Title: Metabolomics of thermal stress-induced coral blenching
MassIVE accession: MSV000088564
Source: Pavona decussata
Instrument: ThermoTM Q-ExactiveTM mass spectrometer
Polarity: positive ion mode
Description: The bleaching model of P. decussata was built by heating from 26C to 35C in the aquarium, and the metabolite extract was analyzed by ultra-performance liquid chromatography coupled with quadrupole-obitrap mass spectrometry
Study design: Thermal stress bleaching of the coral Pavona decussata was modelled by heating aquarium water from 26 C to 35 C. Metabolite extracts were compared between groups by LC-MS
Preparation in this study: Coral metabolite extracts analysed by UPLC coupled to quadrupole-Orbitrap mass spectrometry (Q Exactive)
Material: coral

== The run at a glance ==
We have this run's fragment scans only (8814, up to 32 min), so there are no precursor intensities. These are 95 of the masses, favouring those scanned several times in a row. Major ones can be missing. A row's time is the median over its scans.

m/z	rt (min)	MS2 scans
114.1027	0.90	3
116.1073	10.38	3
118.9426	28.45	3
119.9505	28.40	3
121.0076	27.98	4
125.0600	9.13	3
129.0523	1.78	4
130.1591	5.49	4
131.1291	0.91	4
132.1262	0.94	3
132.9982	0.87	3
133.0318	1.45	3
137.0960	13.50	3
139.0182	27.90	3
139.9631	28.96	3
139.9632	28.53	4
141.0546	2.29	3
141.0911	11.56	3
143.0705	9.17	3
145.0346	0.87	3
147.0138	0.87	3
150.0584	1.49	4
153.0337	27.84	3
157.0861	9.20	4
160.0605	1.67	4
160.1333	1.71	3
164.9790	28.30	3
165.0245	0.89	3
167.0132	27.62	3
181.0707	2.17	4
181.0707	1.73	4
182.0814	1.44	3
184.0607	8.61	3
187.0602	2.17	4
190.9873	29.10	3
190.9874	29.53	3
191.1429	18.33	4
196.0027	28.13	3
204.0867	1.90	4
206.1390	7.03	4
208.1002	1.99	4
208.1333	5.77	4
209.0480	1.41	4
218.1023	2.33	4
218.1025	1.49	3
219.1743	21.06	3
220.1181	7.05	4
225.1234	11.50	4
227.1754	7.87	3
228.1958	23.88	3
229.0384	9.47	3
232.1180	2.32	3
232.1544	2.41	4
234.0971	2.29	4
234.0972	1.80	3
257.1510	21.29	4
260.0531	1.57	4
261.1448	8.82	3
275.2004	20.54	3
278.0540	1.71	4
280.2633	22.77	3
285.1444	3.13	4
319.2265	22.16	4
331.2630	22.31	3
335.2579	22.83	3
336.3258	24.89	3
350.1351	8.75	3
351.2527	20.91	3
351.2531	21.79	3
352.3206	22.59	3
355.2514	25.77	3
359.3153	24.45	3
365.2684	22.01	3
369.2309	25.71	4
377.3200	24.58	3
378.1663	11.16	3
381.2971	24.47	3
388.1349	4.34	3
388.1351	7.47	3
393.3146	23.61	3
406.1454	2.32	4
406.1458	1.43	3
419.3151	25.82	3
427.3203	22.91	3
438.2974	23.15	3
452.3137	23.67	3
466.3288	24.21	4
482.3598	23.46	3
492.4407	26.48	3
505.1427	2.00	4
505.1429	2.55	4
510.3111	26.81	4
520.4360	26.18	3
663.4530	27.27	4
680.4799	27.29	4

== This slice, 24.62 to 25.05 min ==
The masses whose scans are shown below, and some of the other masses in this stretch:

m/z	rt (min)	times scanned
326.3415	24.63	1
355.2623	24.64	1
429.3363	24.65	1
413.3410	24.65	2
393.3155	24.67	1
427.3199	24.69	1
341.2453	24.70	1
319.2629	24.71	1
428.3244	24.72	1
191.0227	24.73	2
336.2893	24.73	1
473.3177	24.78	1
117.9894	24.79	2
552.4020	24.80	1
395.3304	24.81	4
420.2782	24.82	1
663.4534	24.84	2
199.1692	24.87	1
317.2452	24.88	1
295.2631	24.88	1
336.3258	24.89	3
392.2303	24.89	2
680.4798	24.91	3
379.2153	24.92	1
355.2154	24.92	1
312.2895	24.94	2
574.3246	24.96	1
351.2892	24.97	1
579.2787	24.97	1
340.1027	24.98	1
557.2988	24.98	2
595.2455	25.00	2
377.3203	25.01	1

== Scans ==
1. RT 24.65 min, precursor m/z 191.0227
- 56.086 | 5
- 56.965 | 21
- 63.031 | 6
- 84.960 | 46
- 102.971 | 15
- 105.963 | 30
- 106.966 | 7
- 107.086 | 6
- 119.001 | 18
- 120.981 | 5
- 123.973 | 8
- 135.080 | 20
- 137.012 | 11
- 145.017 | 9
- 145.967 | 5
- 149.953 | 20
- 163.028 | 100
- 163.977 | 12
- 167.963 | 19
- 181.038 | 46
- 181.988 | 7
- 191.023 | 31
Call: Likely calcium adduct ion: CaC5H11O5+.

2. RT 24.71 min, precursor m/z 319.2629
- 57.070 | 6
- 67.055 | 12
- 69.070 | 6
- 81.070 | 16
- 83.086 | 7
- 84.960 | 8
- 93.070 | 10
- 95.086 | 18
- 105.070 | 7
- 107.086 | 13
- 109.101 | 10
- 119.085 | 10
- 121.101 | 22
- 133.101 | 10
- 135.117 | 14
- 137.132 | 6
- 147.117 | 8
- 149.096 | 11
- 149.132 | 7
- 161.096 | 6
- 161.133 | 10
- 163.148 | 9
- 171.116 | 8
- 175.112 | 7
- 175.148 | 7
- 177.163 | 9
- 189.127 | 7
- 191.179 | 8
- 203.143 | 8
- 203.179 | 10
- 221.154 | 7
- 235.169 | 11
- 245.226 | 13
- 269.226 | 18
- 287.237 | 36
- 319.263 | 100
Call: Level 3: C21H34O2 | [M+H]+ | FA 20:4 methyl ester or isomer. (fatty acid ester).
Peak assignments:
  m/z 93.070 C7H9+
  m/z 95.086 C7H11+
  m/z 105.070 C8H9+
  m/z 107.086 C8H11+
  m/z 109.101 C8H13+
  m/z 119.085 C9H11+
  m/z 121.101 C9H13+
  m/z 133.101 C10H13+
  m/z 135.117 C10H15+
  m/z 137.132 C10H17+
  m/z 147.117 C11H15+
  m/z 149.096 C10H13O+
  m/z 149.132 C11H17+
  m/z 161.096 C11H13O+
  m/z 161.133 C12H17+
  m/z 163.148 C12H19+
  m/z 171.116 C13H15+
  m/z 175.112 C12H15O+
  m/z 175.148 C13H19+
  m/z 177.163 C13H21+
  m/z 189.127 C13H17O+
  m/z 191.179 C14H23+
  m/z 203.143 C14H19O+
  m/z 203.179 C15H23+
  m/z 221.154 C14H21O2+
  m/z 235.169 C15H23O2+
  m/z 245.226 C18H29+
  m/z 269.226 C20H29+
  m/z 287.237 C20H31O+
  m/z 319.263 precursor

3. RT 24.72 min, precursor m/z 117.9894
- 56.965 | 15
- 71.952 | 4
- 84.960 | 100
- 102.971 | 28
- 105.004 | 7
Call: Reads as inorganic or metal-containing ion.

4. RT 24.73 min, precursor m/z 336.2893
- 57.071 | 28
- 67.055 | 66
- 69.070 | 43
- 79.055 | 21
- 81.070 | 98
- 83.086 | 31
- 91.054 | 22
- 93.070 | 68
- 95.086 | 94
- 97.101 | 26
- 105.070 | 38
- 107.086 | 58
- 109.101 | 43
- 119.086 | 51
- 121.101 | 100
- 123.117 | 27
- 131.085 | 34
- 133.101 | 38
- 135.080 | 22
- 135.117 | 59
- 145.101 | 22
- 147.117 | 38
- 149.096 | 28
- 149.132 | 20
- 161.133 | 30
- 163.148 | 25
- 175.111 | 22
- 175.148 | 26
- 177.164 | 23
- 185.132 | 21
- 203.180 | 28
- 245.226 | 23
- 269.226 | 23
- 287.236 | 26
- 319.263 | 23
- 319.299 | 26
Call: Appears at about the same time as scan 2, and the two masses fit one molecule, C21H34O2, as [M+H]+ there and [M+NH4]+ here. Tentatively the lipid FA 20:4 methyl ester (C21H34O2, [M+NH4]+).
Peak assignments:
  m/z 57.071 C4H9+
  m/z 67.055 C5H7+
  m/z 69.070 C5H9+
  m/z 79.055 C6H7+
  m/z 81.070 C6H9+
  m/z 83.086 C6H11+
  m/z 91.054 C7H7+
  m/z 93.070 C7H9+
  m/z 95.086 C7H11+
  m/z 97.101 C7H13+
  m/z 105.070 C8H9+
  m/z 107.086 C8H11+
  m/z 109.101 C8H13+
  m/z 119.086 C9H11+
  m/z 121.101 C9H13+
  m/z 123.117 C9H15+
  m/z 131.085 C10H11+
  m/z 133.101 C10H13+
  m/z 135.080 C9H11O+
  m/z 135.117 C10H15+
  m/z 145.101 C11H13+
  m/z 147.117 C11H15+
  m/z 149.096 C10H13O+
  m/z 149.132 C11H17+
  m/z 161.133 C12H17+
  m/z 163.148 C12H19+
  m/z 175.111 C12H15O+
  m/z 175.148 C13H19+
  m/z 177.164 C13H21+
  m/z 203.180 C15H23+
  m/z 245.226 C18H29+
  m/z 269.226 C20H29+

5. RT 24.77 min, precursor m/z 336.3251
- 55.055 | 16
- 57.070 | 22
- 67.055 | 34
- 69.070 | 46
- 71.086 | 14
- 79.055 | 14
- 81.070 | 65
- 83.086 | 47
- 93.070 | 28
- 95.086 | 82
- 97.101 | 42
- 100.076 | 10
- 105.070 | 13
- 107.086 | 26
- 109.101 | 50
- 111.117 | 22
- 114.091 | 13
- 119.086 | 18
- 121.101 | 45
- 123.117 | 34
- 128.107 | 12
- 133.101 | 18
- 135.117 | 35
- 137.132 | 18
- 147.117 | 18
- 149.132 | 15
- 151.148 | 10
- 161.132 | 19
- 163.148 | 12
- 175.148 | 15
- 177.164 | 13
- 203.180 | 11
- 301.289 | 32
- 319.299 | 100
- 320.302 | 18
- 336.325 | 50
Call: Ion C22H42NO+, likely [M+H]+ of C22H41NO; structure open.
Peak assignments:
  m/z 55.055 C4H7+
  m/z 57.070 C4H9+
  m/z 67.055 C5H7+
  m/z 69.070 C5H9+
  m/z 71.086 C5H11+
  m/z 79.055 C6H7+
  m/z 81.070 C6H9+
  m/z 83.086 C6H11+
  m/z 93.070 C7H9+
  m/z 95.086 C7H11+
  m/z 97.101 C7H13+
  m/z 100.076 C5H10NO+
  m/z 105.070 C8H9+
  m/z 107.086 C8H11+
  m/z 109.101 C8H13+
  m/z 111.117 C8H15+
  m/z 114.091 C6H12NO+
  m/z 119.086 C9H11+
  m/z 121.101 C9H13+
  m/z 123.117 C9H15+
  m/z 128.107 C7H14NO+
  m/z 133.101 C10H13+
  m/z 135.117 C10H15+
  m/z 137.132 C10H17+
  m/z 147.117 C11H15+
  m/z 149.132 C11H17+
  m/z 151.148 C11H19+
  m/z 161.132 C12H17+
  m/z 163.148 C12H19+
  m/z 175.148 C13H19+
  m/z 177.164 C13H21+
  m/z 301.289 C22H37+
  m/z 319.299 C22H39O+
  m/z 336.325 precursor

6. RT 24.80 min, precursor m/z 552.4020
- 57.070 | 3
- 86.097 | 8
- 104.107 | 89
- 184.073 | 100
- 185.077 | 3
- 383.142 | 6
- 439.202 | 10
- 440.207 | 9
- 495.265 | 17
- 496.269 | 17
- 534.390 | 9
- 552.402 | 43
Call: Lipid: LPC 20:0 (C28H58NO7P, [M+H]+).
Peak assignments:
  m/z 86.097 C5H12N+
  m/z 104.107 C5H14NO+
  m/z 184.073 C5H15NO4P+
  m/z 552.402 precursor

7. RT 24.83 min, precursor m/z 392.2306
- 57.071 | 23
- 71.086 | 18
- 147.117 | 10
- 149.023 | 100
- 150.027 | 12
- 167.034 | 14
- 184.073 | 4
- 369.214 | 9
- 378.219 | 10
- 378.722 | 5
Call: Small ions: 147.117 C11H15+, 71.086 C5H11+, 57.071 C4H9+.

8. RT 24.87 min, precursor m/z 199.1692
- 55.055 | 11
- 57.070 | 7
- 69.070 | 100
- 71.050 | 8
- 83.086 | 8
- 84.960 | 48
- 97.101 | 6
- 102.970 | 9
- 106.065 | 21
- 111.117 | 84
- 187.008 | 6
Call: The ion is C12H23O2+.
Structure candidates, most likely first:
  16% CC(C)C(=O)OCC(C)(C)C(O)C(C)C as [M+H-H2O]+
  7% (1-hydroxy-2,2,4-trimethylpentan-3-yl) 2-methylpropanoate, CC(C)C(=O)OC(C(C)C)C(C)(C)CO as [M+H-H2O]+
  4% [(Z)-oct-5-enyl] 2-methylpropanoate, CCC=CCCCCOC(=O)C(C)C as [M+H]+
  73% other
Peak assignments:
  m/z 55.055 C4H7+
  m/z 57.070 C4H9+
  m/z 69.070 C5H9+
  m/z 71.050 C4H7O+
  m/z 83.086 C6H11+
  m/z 97.101 C7H13+
  m/z 111.117 C8H15+

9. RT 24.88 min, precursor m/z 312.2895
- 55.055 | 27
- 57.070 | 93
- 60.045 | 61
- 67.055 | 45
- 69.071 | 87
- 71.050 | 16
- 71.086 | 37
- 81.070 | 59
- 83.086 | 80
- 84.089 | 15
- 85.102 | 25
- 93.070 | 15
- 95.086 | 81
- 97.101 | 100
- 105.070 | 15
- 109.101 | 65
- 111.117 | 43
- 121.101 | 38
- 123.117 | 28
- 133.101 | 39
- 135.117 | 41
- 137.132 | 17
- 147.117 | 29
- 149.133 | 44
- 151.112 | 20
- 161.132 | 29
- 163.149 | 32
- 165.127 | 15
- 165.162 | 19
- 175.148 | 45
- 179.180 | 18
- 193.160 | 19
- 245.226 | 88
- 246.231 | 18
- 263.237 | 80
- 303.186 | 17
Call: The ion is C19H38NO2+.
Peak assignments:
  m/z 55.055 C4H7+
  m/z 57.070 C4H9+
  m/z 67.055 C5H7+
  m/z 69.071 C5H9+
  m/z 71.050 C4H7O+
  m/z 71.086 C5H11+
  m/z 81.070 C6H9+
  m/z 83.086 C6H11+
  m/z 85.102 C6H13+
  m/z 93.070 C7H9+
  m/z 95.086 C7H11+
  m/z 97.101 C7H13+
  m/z 105.070 C8H9+
  m/z 109.101 C8H13+
  m/z 111.117 C8H15+
  m/z 121.101 C9H13+
  m/z 123.117 C9H15+
  m/z 133.101 C10H13+
  m/z 135.117 C10H15+
  m/z 137.132 C10H17+
  m/z 147.117 C11H15+
  m/z 149.133 C11H17+
  m/z 151.112 C10H15O+
  m/z 161.132 C12H17+
  m/z 163.149 C12H19+
  m/z 165.127 C11H17O+
  m/z 179.180 C13H23+
  m/z 245.226 C18H29+
  m/z 263.237 C18H31O+

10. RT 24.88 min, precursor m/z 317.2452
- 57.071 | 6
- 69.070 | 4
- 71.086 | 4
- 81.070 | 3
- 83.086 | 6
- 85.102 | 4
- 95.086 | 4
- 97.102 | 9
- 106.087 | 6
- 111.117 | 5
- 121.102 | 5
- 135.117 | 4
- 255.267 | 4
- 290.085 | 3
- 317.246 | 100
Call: The ion is C19H34NaO2+. This ion alone may not settle the call.
Peak assignments:
  m/z 57.071 C4H9+
  m/z 69.070 C5H9+
  m/z 71.086 C5H11+
  m/z 81.070 C6H9+
  m/z 83.086 C6H11+
  m/z 85.102 C6H13+
  m/z 95.086 C7H11+
  m/z 97.102 C7H13+
  m/z 111.117 C8H15+
  m/z 121.102 C9H13+
  m/z 135.117 C10H15+
  m/z 317.246 precursor

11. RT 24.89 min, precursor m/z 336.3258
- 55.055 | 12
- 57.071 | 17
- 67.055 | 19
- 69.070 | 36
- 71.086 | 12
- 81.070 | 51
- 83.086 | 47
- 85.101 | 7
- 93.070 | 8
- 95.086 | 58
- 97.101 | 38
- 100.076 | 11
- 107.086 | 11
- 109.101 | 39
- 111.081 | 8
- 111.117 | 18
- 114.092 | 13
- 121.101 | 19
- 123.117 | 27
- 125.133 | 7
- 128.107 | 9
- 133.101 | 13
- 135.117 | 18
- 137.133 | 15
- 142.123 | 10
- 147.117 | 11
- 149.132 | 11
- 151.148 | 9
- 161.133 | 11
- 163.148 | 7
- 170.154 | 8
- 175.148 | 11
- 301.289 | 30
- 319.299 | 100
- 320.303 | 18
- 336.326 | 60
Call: Ion C22H42NO+, likely [M+H]+ of C22H41NO; structure open.
Peak assignments:
  m/z 55.055 C4H7+
  m/z 57.071 C4H9+
  m/z 67.055 C5H7+
  m/z 69.070 C5H9+
  m/z 71.086 C5H11+
  m/z 81.070 C6H9+
  m/z 83.086 C6H11+
  m/z 85.101 C6H13+
  m/z 93.070 C7H9+
  m/z 95.086 C7H11+
  m/z 97.101 C7H13+
  m/z 100.076 C5H10NO+
  m/z 107.086 C8H11+
  m/z 109.101 C8H13+
  m/z 111.081 C7H11O+
  m/z 111.117 C8H15+
  m/z 114.092 C6H12NO+
  m/z 121.101 C9H13+
  m/z 123.117 C9H15+
  m/z 125.133 C9H17+
  m/z 128.107 C7H14NO+
  m/z 133.101 C10H13+
  m/z 135.117 C10H15+
  m/z 137.133 C10H17+
  m/z 142.123 C8H16NO+
  m/z 147.117 C11H15+
  m/z 149.132 C11H17+
  m/z 151.148 C11H19+
  m/z 161.133 C12H17+
  m/z 163.148 C12H19+
  m/z 170.154 C10H20NO+
  m/z 175.148 C13H19+
  m/z 301.289 C22H37+
  m/z 319.299 C22H39O+
  m/z 336.326 precursor

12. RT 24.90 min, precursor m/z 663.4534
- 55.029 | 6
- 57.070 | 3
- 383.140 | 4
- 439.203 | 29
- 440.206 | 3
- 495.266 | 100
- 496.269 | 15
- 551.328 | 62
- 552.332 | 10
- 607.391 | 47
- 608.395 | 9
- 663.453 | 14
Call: Level 2: Tris(2,4-di-tert-butylphenyl)phosphate | C42H63O4P | [M+H]+ | CC(C)(C)c1ccc(OP(=O)(Oc2ccc(C(C)(C)C)cc2C(C)(C)C)Oc2ccc(C(C)(C)C)cc2C(C)(C)C)c(C(C)(C)C)c1. Belongs to Organic acids and derivatives / Organic phosphoric acids and derivatives.
Peak assignments:
  m/z 383.140 C22H24O4P+
  m/z 439.203 C26H32O4P+
  m/z 495.266 C30H40O4P+
  m/z 551.328 C34H48O4P+
  m/z 607.391 C38H56O4P+
  m/z 663.453 precursor

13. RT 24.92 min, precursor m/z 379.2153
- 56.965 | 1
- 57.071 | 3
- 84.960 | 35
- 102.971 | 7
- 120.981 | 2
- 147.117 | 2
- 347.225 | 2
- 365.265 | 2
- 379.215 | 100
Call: Small ions: 147.117 C11H15+, 57.071 C4H9+.

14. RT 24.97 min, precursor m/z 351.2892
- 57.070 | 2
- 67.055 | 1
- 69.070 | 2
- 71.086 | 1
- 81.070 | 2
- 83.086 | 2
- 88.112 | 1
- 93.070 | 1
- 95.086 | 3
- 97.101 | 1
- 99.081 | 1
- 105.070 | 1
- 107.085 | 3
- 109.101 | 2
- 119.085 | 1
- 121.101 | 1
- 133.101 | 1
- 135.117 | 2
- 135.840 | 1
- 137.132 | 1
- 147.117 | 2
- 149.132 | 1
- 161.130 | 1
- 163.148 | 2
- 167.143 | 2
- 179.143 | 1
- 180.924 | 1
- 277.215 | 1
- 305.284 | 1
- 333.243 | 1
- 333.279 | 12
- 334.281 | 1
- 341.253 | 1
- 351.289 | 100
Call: Ion C22H39O3+, likely [M+H]+ of C22H38O3; structure open.
Structure candidates for C22H38O3 [M+H]+, most likely first:
  45% 3,4-Dimethyl-5-pentyl-2-furanundecanoic acid, CCCCCc1oc(CCCCCCCCCCC(=O)O)c(C)c1C
  3% 11-(5-hexyl-4-methylfuran-2-yl)undecanoic acid, CCCCCCc1oc(CCCCCCCCCCC(=O)O)cc1C
  3% CCCCCCc1cc(C)c(CCCCCCCCCCC(=O)O)o1 (in silico)
  49% other
Peak assignments:
  m/z 57.070 C4H9+
  m/z 67.055 C5H7+
  m/z 69.070 C5H9+
  m/z 71.086 C5H11+
  m/z 81.070 C6H9+
  m/z 83.086 C6H11+
  m/z 93.070 C7H9+
  m/z 95.086 C7H11+
  m/z 97.101 C7H13+
  m/z 99.081 C6H11O+
  m/z 105.070 C8H9+
  m/z 107.085 C8H11+
  m/z 109.101 C8H13+
  m/z 119.085 C9H11+
  m/z 121.101 C9H13+
  m/z 133.101 C10H13+
  m/z 135.117 C10H15+
  m/z 137.132 C10H17+
  m/z 147.117 C11H15+
  m/z 149.132 C11H17+
  m/z 163.148 C12H19+
  m/z 167.143 C11H19O+
  m/z 179.143 C12H19O+
  m/z 305.284 C21H37O+
  m/z 333.279 C22H37O2+
  m/z 351.289 precursor

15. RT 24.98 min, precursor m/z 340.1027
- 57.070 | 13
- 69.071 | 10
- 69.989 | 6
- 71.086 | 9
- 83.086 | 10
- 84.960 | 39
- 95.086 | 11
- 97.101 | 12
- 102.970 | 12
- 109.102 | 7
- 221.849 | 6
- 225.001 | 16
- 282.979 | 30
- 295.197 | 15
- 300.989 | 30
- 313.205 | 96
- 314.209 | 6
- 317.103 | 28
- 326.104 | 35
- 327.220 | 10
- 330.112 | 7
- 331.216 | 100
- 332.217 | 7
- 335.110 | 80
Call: Ion formula probably C15H18NO8+. This spectrum alone may not be enough to confirm it. Some main peaks are unassigned, so the spectrum may be mixed.

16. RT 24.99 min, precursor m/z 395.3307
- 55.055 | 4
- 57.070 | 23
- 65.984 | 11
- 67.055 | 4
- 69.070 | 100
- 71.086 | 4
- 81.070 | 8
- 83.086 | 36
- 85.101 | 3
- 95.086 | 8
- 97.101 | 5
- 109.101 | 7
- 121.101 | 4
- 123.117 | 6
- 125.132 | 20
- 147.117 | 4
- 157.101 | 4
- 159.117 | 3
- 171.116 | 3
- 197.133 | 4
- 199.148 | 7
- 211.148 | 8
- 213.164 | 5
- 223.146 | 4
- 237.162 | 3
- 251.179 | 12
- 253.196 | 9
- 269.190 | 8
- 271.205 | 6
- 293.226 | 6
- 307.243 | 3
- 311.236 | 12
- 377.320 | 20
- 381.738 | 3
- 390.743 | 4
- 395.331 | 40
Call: The ion is C28H43O+. Class: Steroids and steroid derivatives.
Peak assignments:
  m/z 57.070 C4H9+
  m/z 67.055 C5H7+
  m/z 69.070 C5H9+
  m/z 71.086 C5H11+
  m/z 81.070 C6H9+
  m/z 83.086 C6H11+
  m/z 95.086 C7H11+
  m/z 97.101 C7H13+
  m/z 109.101 C8H13+
  m/z 121.101 C9H13+
  m/z 123.117 C9H15+
  m/z 125.132 C9H17+
  m/z 147.117 C11H15+
  m/z 157.101 C12H13+
  m/z 199.148 C15H19+
  m/z 211.148 C16H19+
  m/z 213.164 C16H21+
  m/z 251.179 C19H23+
  m/z 253.196 C19H25+
  m/z 269.190 C19H25O+
  m/z 271.205 C19H27O+
  m/z 293.226 C22H29+
  m/z 311.236 C22H31O+
  m/z 377.320 C28H41+
  m/z 395.331 precursor

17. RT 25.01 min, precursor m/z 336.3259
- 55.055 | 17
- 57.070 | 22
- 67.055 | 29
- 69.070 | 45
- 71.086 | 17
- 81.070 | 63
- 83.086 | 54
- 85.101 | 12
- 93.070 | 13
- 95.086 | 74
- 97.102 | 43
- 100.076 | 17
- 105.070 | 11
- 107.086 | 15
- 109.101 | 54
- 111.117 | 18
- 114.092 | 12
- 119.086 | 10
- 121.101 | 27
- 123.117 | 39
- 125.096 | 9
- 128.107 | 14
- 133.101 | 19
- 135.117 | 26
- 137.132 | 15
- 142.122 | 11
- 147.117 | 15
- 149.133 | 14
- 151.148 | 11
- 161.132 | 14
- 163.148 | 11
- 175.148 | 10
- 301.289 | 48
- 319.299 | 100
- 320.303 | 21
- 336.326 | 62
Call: Ion C22H42NO+, likely [M+H]+ of C22H41NO; structure open.
Peak assignments:
  m/z 55.055 C4H7+
  m/z 57.070 C4H9+
  m/z 67.055 C5H7+
  m/z 69.070 C5H9+
  m/z 71.086 C5H11+
  m/z 81.070 C6H9+
  m/z 83.086 C6H11+
  m/z 85.101 C6H13+
  m/z 93.070 C7H9+
  m/z 95.086 C7H11+
  m/z 97.102 C7H13+
  m/z 100.076 C5H10NO+
  m/z 105.070 C8H9+
  m/z 107.086 C8H11+
  m/z 109.101 C8H13+
  m/z 111.117 C8H15+
  m/z 114.092 C6H12NO+
  m/z 119.086 C9H11+
  m/z 121.101 C9H13+
  m/z 123.117 C9H15+
  m/z 125.096 C8H13O+
  m/z 128.107 C7H14NO+
  m/z 133.101 C10H13+
  m/z 135.117 C10H15+
  m/z 137.132 C10H17+
  m/z 142.122 C8H16NO+
  m/z 147.117 C11H15+
  m/z 149.133 C11H17+
  m/z 151.148 C11H19+
  m/z 161.132 C12H17+
  m/z 163.148 C12H19+
  m/z 175.148 C13H19+
  m/z 301.289 C22H37+
  m/z 319.299 C22H39O+
  m/z 336.326 precursor

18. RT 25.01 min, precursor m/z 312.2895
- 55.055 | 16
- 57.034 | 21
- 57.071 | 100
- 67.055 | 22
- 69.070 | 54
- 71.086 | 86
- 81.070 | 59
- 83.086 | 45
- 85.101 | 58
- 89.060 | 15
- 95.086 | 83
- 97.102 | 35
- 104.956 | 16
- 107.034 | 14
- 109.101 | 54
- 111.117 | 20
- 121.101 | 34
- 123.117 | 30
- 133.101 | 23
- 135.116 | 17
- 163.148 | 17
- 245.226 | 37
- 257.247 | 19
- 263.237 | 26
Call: The ion is C19H38NO2+.
Peak assignments:
  m/z 55.055 C4H7+
  m/z 57.034 C3H5O+
  m/z 57.071 C4H9+
  m/z 67.055 C5H7+
  m/z 69.070 C5H9+
  m/z 71.086 C5H11+
  m/z 81.070 C6H9+
  m/z 83.086 C6H11+
  m/z 85.101 C6H13+
  m/z 95.086 C7H11+
  m/z 97.102 C7H13+
  m/z 109.101 C8H13+
  m/z 111.117 C8H15+
  m/z 121.101 C9H13+
  m/z 123.117 C9H15+
  m/z 133.101 C10H13+
  m/z 135.116 C10H15+
  m/z 163.148 C12H19+
  m/z 245.226 C18H29+
  m/z 257.247 C16H33O2+
  m/z 263.237 C18H31O+

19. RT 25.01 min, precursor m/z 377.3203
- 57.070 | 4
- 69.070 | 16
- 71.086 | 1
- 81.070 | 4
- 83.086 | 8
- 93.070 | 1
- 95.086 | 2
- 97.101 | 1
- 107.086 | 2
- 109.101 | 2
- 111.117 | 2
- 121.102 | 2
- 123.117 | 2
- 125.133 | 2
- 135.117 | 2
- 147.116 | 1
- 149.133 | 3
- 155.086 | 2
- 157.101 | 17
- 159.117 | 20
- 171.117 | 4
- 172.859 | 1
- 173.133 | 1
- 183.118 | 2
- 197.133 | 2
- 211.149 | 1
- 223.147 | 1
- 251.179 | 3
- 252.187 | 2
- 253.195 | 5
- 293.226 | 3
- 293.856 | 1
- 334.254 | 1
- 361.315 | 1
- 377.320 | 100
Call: The ion is C28H41+.
Structure candidates for C28H44O2 [M+H-2H2O]+, most likely first:
  6% CC1=C(C=CC2=CCCC3(C)C2CCC3C(C)C=CC(C)C(C)C)CC(O)CC1O
  5% CC(C)C(C)C=CC(C)C1CCC2C3=C(CCC21C)C1(C)CCC(O)CC1(O)C=C3 (in silico)
  89% other
Peak assignments:
  m/z 57.070 C4H9+
  m/z 69.070 C5H9+
  m/z 71.086 C5H11+
  m/z 81.070 C6H9+
  m/z 83.086 C6H11+
  m/z 93.070 C7H9+
  m/z 95.086 C7H11+
  m/z 97.101 C7H13+
  m/z 107.086 C8H11+
  m/z 109.101 C8H13+
  m/z 111.117 C8H15+
  m/z 121.102 C9H13+
  m/z 123.117 C9H15+
  m/z 125.133 C9H17+
  m/z 135.117 C10H15+
  m/z 149.133 C11H17+
  m/z 155.086 C12H11+
  m/z 157.101 C12H13+
  m/z 159.117 C12H15+
  m/z 171.117 C13H15+
  m/z 173.133 C13H17+
  m/z 183.118 C14H15+
  m/z 197.133 C15H17+
  m/z 211.149 C16H19+
  m/z 251.179 C19H23+
  m/z 253.195 C19H25+
  m/z 293.226 C22H29+
  m/z 377.320 precursor

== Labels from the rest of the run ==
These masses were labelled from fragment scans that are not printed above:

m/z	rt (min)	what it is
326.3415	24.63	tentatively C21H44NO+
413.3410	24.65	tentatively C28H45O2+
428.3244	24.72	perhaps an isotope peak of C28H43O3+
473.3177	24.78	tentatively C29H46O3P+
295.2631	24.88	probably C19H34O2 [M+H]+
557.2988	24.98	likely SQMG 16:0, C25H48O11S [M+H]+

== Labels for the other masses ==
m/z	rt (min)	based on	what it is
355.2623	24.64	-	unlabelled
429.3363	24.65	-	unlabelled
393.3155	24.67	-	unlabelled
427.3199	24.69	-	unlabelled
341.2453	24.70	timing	probably [M+Na]+ of the molecule that gives 319.2629 (tentatively FA 20:4 methyl ester or an isomer)
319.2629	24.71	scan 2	tentatively FA 20:4 methyl ester or an isomer, C21H34O2 [M+H]+
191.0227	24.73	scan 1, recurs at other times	probably a calcium adduct ion (perhaps background, or a peak's tail)
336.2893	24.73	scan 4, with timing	probably [M+NH4]+ of the molecule that gives 319.2629 (tentatively FA 20:4 methyl ester or an isomer)
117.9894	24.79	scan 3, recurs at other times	probably an inorganic or metal-containing ion (perhaps background, or a peak's tail)
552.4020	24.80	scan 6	LPC 20:0, C28H58NO7P [M+H]+
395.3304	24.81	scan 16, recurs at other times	C28H43O+ (perhaps background, or a peak's tail)
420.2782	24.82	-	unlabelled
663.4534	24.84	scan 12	putatively Tris(2,4-di-tert-butylphenyl)phosphate, C42H63O4P [M+H]+, usually a lab contaminant
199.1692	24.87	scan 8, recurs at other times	C12H23O2+ (perhaps background, or a peak's tail)
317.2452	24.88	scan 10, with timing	probably [M+Na]+ of the molecule that gives 295.2631 (C19H34O2)
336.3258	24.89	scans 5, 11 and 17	probably C22H41NO [M+H]+
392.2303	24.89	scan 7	unlabelled
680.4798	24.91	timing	probably [M+NH4]+ of the molecule that gives 663.4534 (putatively Tris(2,4-di-tert-butylphenyl)phosphate), usually a lab contaminant
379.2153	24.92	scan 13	unlabelled
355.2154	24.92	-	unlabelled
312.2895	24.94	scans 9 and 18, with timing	probably [M+NH4]+ of the molecule that gives 295.2631 (C19H34O2)
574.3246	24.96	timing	probably [M+NH4]+ of the molecule that gives 557.2988 (likely SQMG 16:0)
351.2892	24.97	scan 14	probably C22H38O3 [M+H]+
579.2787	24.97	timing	probably [M+Na]+ of the molecule that gives 557.2988 (likely SQMG 16:0)
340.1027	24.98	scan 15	tentatively C15H18NO8+ (the spectrum may be mixed)
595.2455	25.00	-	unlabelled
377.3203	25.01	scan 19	C28H41+

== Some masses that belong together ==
- At 24.71 min, 3 masses probably come from one molecule, tentatively FA 20:4 methyl ester or an isomer (C21H34O2): 319.2629 [M+H]+, 341.2453 [M+Na]+ and 336.2893 [M+NH4]+.
- At 24.84 min, 2 masses probably come from one molecule, putatively Tris(2,4-di-tert-butylphenyl)phosphate (C42H63O4P), usually a lab contaminant: 663.4534 [M+H]+ and 680.4798 [M+NH4]+.
- At 24.88 min, 3 masses probably come from one molecule, C19H34O2: 295.2631 [M+H]+, 317.2452 [M+Na]+ and 312.2895 [M+NH4]+.
- At 24.98 min, 3 masses probably come from one molecule, likely SQMG 16:0 (C25H48O11S): 557.2988 [M+H]+, 579.2787 [M+Na]+ and 574.3246 [M+NH4]+.